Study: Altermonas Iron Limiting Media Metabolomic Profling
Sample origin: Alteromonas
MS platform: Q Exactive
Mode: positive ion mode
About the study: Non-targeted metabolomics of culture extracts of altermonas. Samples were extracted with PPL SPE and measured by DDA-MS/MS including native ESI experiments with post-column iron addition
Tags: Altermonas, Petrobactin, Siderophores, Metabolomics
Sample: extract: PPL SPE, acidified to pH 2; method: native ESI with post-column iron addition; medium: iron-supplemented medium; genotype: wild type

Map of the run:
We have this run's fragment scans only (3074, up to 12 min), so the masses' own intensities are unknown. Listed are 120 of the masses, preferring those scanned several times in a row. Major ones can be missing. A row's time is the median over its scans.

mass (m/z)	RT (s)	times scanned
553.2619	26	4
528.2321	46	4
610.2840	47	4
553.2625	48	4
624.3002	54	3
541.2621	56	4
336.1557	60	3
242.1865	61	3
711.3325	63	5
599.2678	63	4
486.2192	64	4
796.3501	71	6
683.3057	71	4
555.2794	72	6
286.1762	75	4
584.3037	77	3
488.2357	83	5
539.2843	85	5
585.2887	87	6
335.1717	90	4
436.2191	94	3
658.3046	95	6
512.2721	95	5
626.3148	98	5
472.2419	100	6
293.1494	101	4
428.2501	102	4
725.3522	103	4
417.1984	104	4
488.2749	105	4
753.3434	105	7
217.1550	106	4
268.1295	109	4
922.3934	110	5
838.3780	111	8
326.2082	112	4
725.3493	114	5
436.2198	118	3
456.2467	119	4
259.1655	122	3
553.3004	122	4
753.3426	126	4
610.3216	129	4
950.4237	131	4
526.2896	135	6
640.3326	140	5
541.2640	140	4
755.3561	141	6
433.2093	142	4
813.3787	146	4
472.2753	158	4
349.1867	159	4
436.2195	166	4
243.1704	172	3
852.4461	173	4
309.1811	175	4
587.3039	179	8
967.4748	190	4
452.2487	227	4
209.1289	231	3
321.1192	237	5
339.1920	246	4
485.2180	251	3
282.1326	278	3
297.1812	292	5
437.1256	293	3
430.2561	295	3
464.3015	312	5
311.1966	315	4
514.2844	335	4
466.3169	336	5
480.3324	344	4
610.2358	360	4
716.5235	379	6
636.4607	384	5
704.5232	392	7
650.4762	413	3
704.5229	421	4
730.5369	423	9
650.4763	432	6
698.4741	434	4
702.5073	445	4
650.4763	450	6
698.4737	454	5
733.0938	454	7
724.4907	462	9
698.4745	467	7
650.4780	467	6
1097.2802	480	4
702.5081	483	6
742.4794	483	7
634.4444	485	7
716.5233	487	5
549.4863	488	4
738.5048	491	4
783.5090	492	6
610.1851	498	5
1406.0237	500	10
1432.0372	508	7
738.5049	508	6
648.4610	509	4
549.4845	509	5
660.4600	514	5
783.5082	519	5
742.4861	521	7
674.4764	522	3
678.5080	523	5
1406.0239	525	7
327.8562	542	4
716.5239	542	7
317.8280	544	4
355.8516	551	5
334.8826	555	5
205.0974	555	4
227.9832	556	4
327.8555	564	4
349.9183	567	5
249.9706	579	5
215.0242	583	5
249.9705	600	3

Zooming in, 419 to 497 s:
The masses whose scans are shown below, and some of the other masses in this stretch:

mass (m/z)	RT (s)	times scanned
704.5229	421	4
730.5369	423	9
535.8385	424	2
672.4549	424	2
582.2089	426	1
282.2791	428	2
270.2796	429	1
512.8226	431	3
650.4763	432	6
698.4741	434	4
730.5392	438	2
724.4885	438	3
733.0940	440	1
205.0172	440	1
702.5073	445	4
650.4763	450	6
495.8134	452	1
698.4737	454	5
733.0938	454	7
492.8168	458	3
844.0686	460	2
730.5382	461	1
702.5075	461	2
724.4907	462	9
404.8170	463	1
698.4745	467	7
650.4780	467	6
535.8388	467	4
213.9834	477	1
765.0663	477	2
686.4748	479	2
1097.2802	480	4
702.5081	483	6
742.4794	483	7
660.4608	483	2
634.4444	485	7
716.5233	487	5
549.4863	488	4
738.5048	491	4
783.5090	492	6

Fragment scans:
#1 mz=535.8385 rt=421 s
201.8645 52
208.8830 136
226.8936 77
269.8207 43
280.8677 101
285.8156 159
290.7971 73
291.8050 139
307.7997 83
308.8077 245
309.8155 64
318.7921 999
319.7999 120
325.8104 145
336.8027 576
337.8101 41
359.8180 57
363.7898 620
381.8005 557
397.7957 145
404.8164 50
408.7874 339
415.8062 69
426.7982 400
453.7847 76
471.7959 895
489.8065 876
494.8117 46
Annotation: Likely inorganic or metal-containing ion.

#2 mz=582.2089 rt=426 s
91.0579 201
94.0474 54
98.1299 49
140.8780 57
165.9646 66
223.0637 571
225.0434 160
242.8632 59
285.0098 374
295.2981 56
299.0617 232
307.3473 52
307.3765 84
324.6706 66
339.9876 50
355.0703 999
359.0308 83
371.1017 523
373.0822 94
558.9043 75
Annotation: Likely siloxane background ion.

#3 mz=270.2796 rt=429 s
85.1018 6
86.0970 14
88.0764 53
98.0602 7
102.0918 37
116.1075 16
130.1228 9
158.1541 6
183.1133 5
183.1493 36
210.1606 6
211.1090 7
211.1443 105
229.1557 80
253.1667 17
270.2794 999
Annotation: Tentative composition C17H36NO+.

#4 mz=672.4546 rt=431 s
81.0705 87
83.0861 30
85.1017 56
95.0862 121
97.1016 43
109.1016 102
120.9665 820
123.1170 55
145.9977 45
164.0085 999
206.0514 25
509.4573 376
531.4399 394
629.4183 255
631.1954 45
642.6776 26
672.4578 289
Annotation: Likely the lipid PE 29:0 (C34H68NO8P, [M+Na]+). This ion alone may not settle the call.
Fragment ions: 672.4578 precursor; 629.4183 C32H63NaO8P+ (C2H5N lost); 531.4399 C32H60NaO4+; 509.4573 C32H61O4+; 164.0085 C2H8NNaO4P+; 145.9977 C2H6NNaO3P+; 123.1170 C9H15+; 109.1016 C8H13+; 97.1016 C7H13+; 95.0862 C7H11+; 85.1017 C6H13+; 81.0705 C6H9+

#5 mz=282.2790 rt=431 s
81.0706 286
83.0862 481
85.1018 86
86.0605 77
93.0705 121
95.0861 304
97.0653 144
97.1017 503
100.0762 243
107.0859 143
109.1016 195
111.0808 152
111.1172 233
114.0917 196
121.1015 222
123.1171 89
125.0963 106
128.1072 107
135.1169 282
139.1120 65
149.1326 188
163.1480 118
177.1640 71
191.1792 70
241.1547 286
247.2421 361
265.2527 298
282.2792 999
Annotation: Tentatively the lipid FA 18:1 amide (C18H35NO, [M+H]+).
Fragment ions: 282.2792 precursor; 265.2527 C18H33O+ (NH3 lost); 247.2421 C18H31+ (H2O + NH3 lost); 149.1326 C11H17+; 139.1120 C9H15O+; 135.1169 C10H15+; 128.1072 C7H14NO+; 125.0963 C8H13O+; 123.1171 C9H15+; 121.1015 C9H13+; 114.0917 C6H12NO+; 111.1172 C8H15+; 111.0808 C7H11O+; 109.1016 C8H13+; 107.0859 C8H11+; 100.0762 C5H10NO+; 97.1017 C7H13+; 97.0653 C6H9O+; 95.0861 C7H11+; 93.0705 C7H9+; 86.0605 C4H8NO+; 85.1018 C6H13+; 83.0862 C6H11+; 81.0706 C6H9+

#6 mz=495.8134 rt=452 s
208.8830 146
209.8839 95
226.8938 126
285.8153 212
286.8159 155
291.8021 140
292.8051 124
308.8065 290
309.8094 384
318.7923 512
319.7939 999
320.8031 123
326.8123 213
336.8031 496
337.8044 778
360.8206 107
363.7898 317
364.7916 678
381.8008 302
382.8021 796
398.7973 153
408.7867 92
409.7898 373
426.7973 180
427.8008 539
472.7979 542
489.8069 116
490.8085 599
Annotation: Likely inorganic or metal-containing ion.

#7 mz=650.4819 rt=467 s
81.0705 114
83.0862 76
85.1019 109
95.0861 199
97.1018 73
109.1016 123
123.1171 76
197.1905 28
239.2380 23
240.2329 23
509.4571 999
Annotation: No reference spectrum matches. No confident formula. Small ions: 123.1171 C9H15+, 109.1016 C8H13+, 97.1018 C7H13+, 95.0861 C7H11+, 85.1019 C6H13+, 83.0862 C6H11+, 81.0705 C6H9+.

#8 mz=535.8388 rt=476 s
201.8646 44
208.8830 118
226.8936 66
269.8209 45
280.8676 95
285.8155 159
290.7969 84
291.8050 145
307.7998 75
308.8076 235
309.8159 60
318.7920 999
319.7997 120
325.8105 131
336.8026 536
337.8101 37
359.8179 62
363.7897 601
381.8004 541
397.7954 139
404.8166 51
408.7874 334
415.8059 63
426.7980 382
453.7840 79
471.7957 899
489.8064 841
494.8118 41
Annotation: Likely inorganic or metal-containing ion.

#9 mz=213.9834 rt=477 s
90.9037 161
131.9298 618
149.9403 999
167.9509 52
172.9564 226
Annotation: Likely inorganic or metal-containing ion.

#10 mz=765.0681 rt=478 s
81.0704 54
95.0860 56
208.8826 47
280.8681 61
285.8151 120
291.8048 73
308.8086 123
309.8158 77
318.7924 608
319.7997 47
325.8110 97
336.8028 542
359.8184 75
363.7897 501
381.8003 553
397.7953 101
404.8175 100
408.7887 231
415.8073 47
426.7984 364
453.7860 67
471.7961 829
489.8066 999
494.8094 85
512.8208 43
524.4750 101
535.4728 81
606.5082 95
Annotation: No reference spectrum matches. No confident formula. Small ions: 95.0860 C7H11+, 81.0704 C6H9+.

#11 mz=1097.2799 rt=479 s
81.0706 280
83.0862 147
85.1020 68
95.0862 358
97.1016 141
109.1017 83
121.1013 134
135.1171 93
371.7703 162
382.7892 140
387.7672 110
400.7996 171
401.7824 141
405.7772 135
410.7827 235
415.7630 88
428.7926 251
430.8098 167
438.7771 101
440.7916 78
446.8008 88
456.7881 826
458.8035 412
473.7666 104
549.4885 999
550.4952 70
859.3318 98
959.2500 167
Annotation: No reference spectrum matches. No confident formula. Small ions: 135.1171 C10H15+, 121.1013 C9H13+, 109.1017 C8H13+, 97.1016 C7H13+, 95.0862 C7H11+, 83.0862 C6H11+, 81.0706 C6H9+.

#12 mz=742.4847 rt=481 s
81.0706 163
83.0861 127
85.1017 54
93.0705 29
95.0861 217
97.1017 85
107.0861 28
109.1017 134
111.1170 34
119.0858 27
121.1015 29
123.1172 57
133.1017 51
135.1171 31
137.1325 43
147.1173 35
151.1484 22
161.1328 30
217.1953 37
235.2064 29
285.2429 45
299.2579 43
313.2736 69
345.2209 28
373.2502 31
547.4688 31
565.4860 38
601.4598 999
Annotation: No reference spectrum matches. No confident formula. Small ions: 133.1017 C10H13+, 123.1172 C9H15+, 109.1017 C8H13+, 97.1017 C7H13+, 95.0861 C7H11+, 85.1017 C6H13+, 83.0861 C6H11+, 81.0706 C6H9+.

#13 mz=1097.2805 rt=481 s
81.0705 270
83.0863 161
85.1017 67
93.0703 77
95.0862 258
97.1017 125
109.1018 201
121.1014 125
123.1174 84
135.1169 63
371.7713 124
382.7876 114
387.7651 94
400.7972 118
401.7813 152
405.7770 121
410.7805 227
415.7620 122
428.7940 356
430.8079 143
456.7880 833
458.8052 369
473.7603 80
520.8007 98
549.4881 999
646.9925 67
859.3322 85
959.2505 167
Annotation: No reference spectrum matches. No confident formula. Small ions: 135.1169 C10H15+, 123.1174 C9H15+, 121.1014 C9H13+, 109.1018 C8H13+, 97.1017 C7H13+, 95.0862 C7H11+, 93.0703 C7H9+, 85.1017 C6H13+, 83.0863 C6H11+, 81.0705 C6H9+.

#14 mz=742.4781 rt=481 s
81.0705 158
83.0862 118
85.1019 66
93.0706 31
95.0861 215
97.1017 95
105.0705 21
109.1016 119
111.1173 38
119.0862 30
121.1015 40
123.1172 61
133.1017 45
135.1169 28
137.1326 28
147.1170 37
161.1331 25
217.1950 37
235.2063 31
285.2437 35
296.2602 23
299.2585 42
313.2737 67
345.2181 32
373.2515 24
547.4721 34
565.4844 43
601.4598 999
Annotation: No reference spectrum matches. No confident formula. Losses from the precursor: C2H8NO4P to 601.4598. Small ions: 123.1172 C9H15+, 109.1016 C8H13+, 97.1017 C7H13+, 95.0861 C7H11+, 85.1019 C6H13+, 83.0862 C6H11+, 81.0705 C6H9+.

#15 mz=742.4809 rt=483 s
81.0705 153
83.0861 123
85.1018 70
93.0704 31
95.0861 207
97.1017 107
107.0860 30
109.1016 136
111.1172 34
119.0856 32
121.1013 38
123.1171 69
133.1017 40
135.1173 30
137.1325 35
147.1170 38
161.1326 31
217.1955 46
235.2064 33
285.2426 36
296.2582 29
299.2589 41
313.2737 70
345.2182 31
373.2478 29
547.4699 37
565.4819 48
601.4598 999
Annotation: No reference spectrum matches. Tentative formulas, best first: C43H69NO7P+ 0.30. Losses from the precursor: C2H8NO4P to 601.4598. Small ions: 123.1171 C9H15+, 109.1016 C8H13+, 97.1017 C7H13+, 95.0861 C7H11+, 85.1018 C6H13+, 83.0861 C6H11+, 81.0705 C6H9+.

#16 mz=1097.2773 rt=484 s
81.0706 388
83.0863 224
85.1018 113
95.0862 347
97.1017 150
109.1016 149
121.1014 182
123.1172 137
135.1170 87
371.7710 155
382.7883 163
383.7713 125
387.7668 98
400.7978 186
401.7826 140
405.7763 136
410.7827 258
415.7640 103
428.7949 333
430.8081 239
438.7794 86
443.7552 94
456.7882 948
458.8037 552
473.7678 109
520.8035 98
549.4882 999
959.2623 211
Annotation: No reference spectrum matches. No confident formula. Small ions: 135.1170 C10H15+, 123.1172 C9H15+, 121.1014 C9H13+, 109.1016 C8H13+, 97.1017 C7H13+, 95.0862 C7H11+, 85.1018 C6H13+, 83.0863 C6H11+, 81.0706 C6H9+.

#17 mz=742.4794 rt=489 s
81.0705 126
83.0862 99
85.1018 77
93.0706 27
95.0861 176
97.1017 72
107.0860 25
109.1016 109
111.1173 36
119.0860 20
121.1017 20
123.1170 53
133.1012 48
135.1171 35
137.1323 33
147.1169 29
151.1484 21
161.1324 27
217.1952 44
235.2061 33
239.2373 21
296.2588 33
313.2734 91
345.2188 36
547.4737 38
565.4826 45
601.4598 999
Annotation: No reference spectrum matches. No confident formula. Losses from the precursor: C2H8NO4P to 601.4598. Small ions: 123.1170 C9H15+, 109.1016 C8H13+, 97.1017 C7H13+, 95.0861 C7H11+, 85.1018 C6H13+, 83.0862 C6H11+, 81.0705 C6H9+.

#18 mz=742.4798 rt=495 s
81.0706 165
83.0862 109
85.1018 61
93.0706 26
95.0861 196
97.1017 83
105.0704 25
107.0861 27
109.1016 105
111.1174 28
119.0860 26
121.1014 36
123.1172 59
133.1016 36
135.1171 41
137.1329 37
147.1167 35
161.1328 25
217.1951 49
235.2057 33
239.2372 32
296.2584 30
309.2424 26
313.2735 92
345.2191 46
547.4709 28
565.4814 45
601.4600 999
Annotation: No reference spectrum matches. Tentative formulas, best first: C43H69NO7P+ 0.10. Losses from the precursor: C2H8NO4P to 601.4600. Small ions: 123.1172 C9H15+, 109.1016 C8H13+, 97.1017 C7H13+, 95.0861 C7H11+, 85.1018 C6H13+, 83.0862 C6H11+, 81.0706 C6H9+.

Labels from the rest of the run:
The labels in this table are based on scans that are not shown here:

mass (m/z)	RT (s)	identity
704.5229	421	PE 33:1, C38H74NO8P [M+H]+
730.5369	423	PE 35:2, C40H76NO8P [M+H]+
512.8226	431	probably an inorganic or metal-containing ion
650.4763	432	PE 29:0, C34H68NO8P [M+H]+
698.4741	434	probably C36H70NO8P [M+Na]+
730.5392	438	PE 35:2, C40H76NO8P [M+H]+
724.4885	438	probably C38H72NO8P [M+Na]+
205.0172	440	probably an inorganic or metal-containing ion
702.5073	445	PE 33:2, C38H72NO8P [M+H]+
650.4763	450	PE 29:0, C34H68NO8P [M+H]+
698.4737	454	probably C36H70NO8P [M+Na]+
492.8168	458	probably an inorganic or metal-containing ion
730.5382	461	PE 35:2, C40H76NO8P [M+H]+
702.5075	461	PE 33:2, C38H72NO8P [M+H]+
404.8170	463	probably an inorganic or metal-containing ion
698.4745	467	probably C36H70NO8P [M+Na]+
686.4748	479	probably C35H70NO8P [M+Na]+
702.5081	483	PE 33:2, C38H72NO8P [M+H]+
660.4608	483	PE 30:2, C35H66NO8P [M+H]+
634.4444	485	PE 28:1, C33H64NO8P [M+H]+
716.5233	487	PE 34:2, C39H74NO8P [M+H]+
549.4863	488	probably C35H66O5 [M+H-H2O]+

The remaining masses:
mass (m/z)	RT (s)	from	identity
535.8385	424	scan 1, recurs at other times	probably an inorganic or metal-containing ion (perhaps background, or a peak's tail)
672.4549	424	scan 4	likely PE 29:0, C34H68NO8P [M+Na]+
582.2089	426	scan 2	probably a siloxane background ion
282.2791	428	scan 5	tentatively FA 18:1 amide, C18H35NO [M+H]+, usually a lab contaminant
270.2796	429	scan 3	tentatively C17H36NO+
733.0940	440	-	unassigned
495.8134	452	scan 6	probably an inorganic or metal-containing ion
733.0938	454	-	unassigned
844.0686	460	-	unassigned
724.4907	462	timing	probably [M+Na]+ of the molecule that gives 702.5075 (PE 33:2)
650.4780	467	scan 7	unassigned
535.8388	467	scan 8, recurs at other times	probably an inorganic or metal-containing ion (perhaps background, or a peak's tail)
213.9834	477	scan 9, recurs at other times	probably an inorganic or metal-containing ion (perhaps background, or a peak's tail)
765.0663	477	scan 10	unassigned
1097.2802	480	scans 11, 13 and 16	unassigned
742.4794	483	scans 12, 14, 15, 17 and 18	unassigned
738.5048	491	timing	probably [M+Na]+ of the molecule that gives 716.5233 (PE 34:2)
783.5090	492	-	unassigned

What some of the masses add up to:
- At 461 s, 2 masses probably come from one molecule, PE 33:2 (C38H72NO8P): 702.5075 [M+H]+ and 724.4907 [M+Na]+.
- At 487 s, 2 masses probably come from one molecule, PE 34:2 (C39H74NO8P): 716.5233 [M+H]+ and 738.5048 [M+Na]+.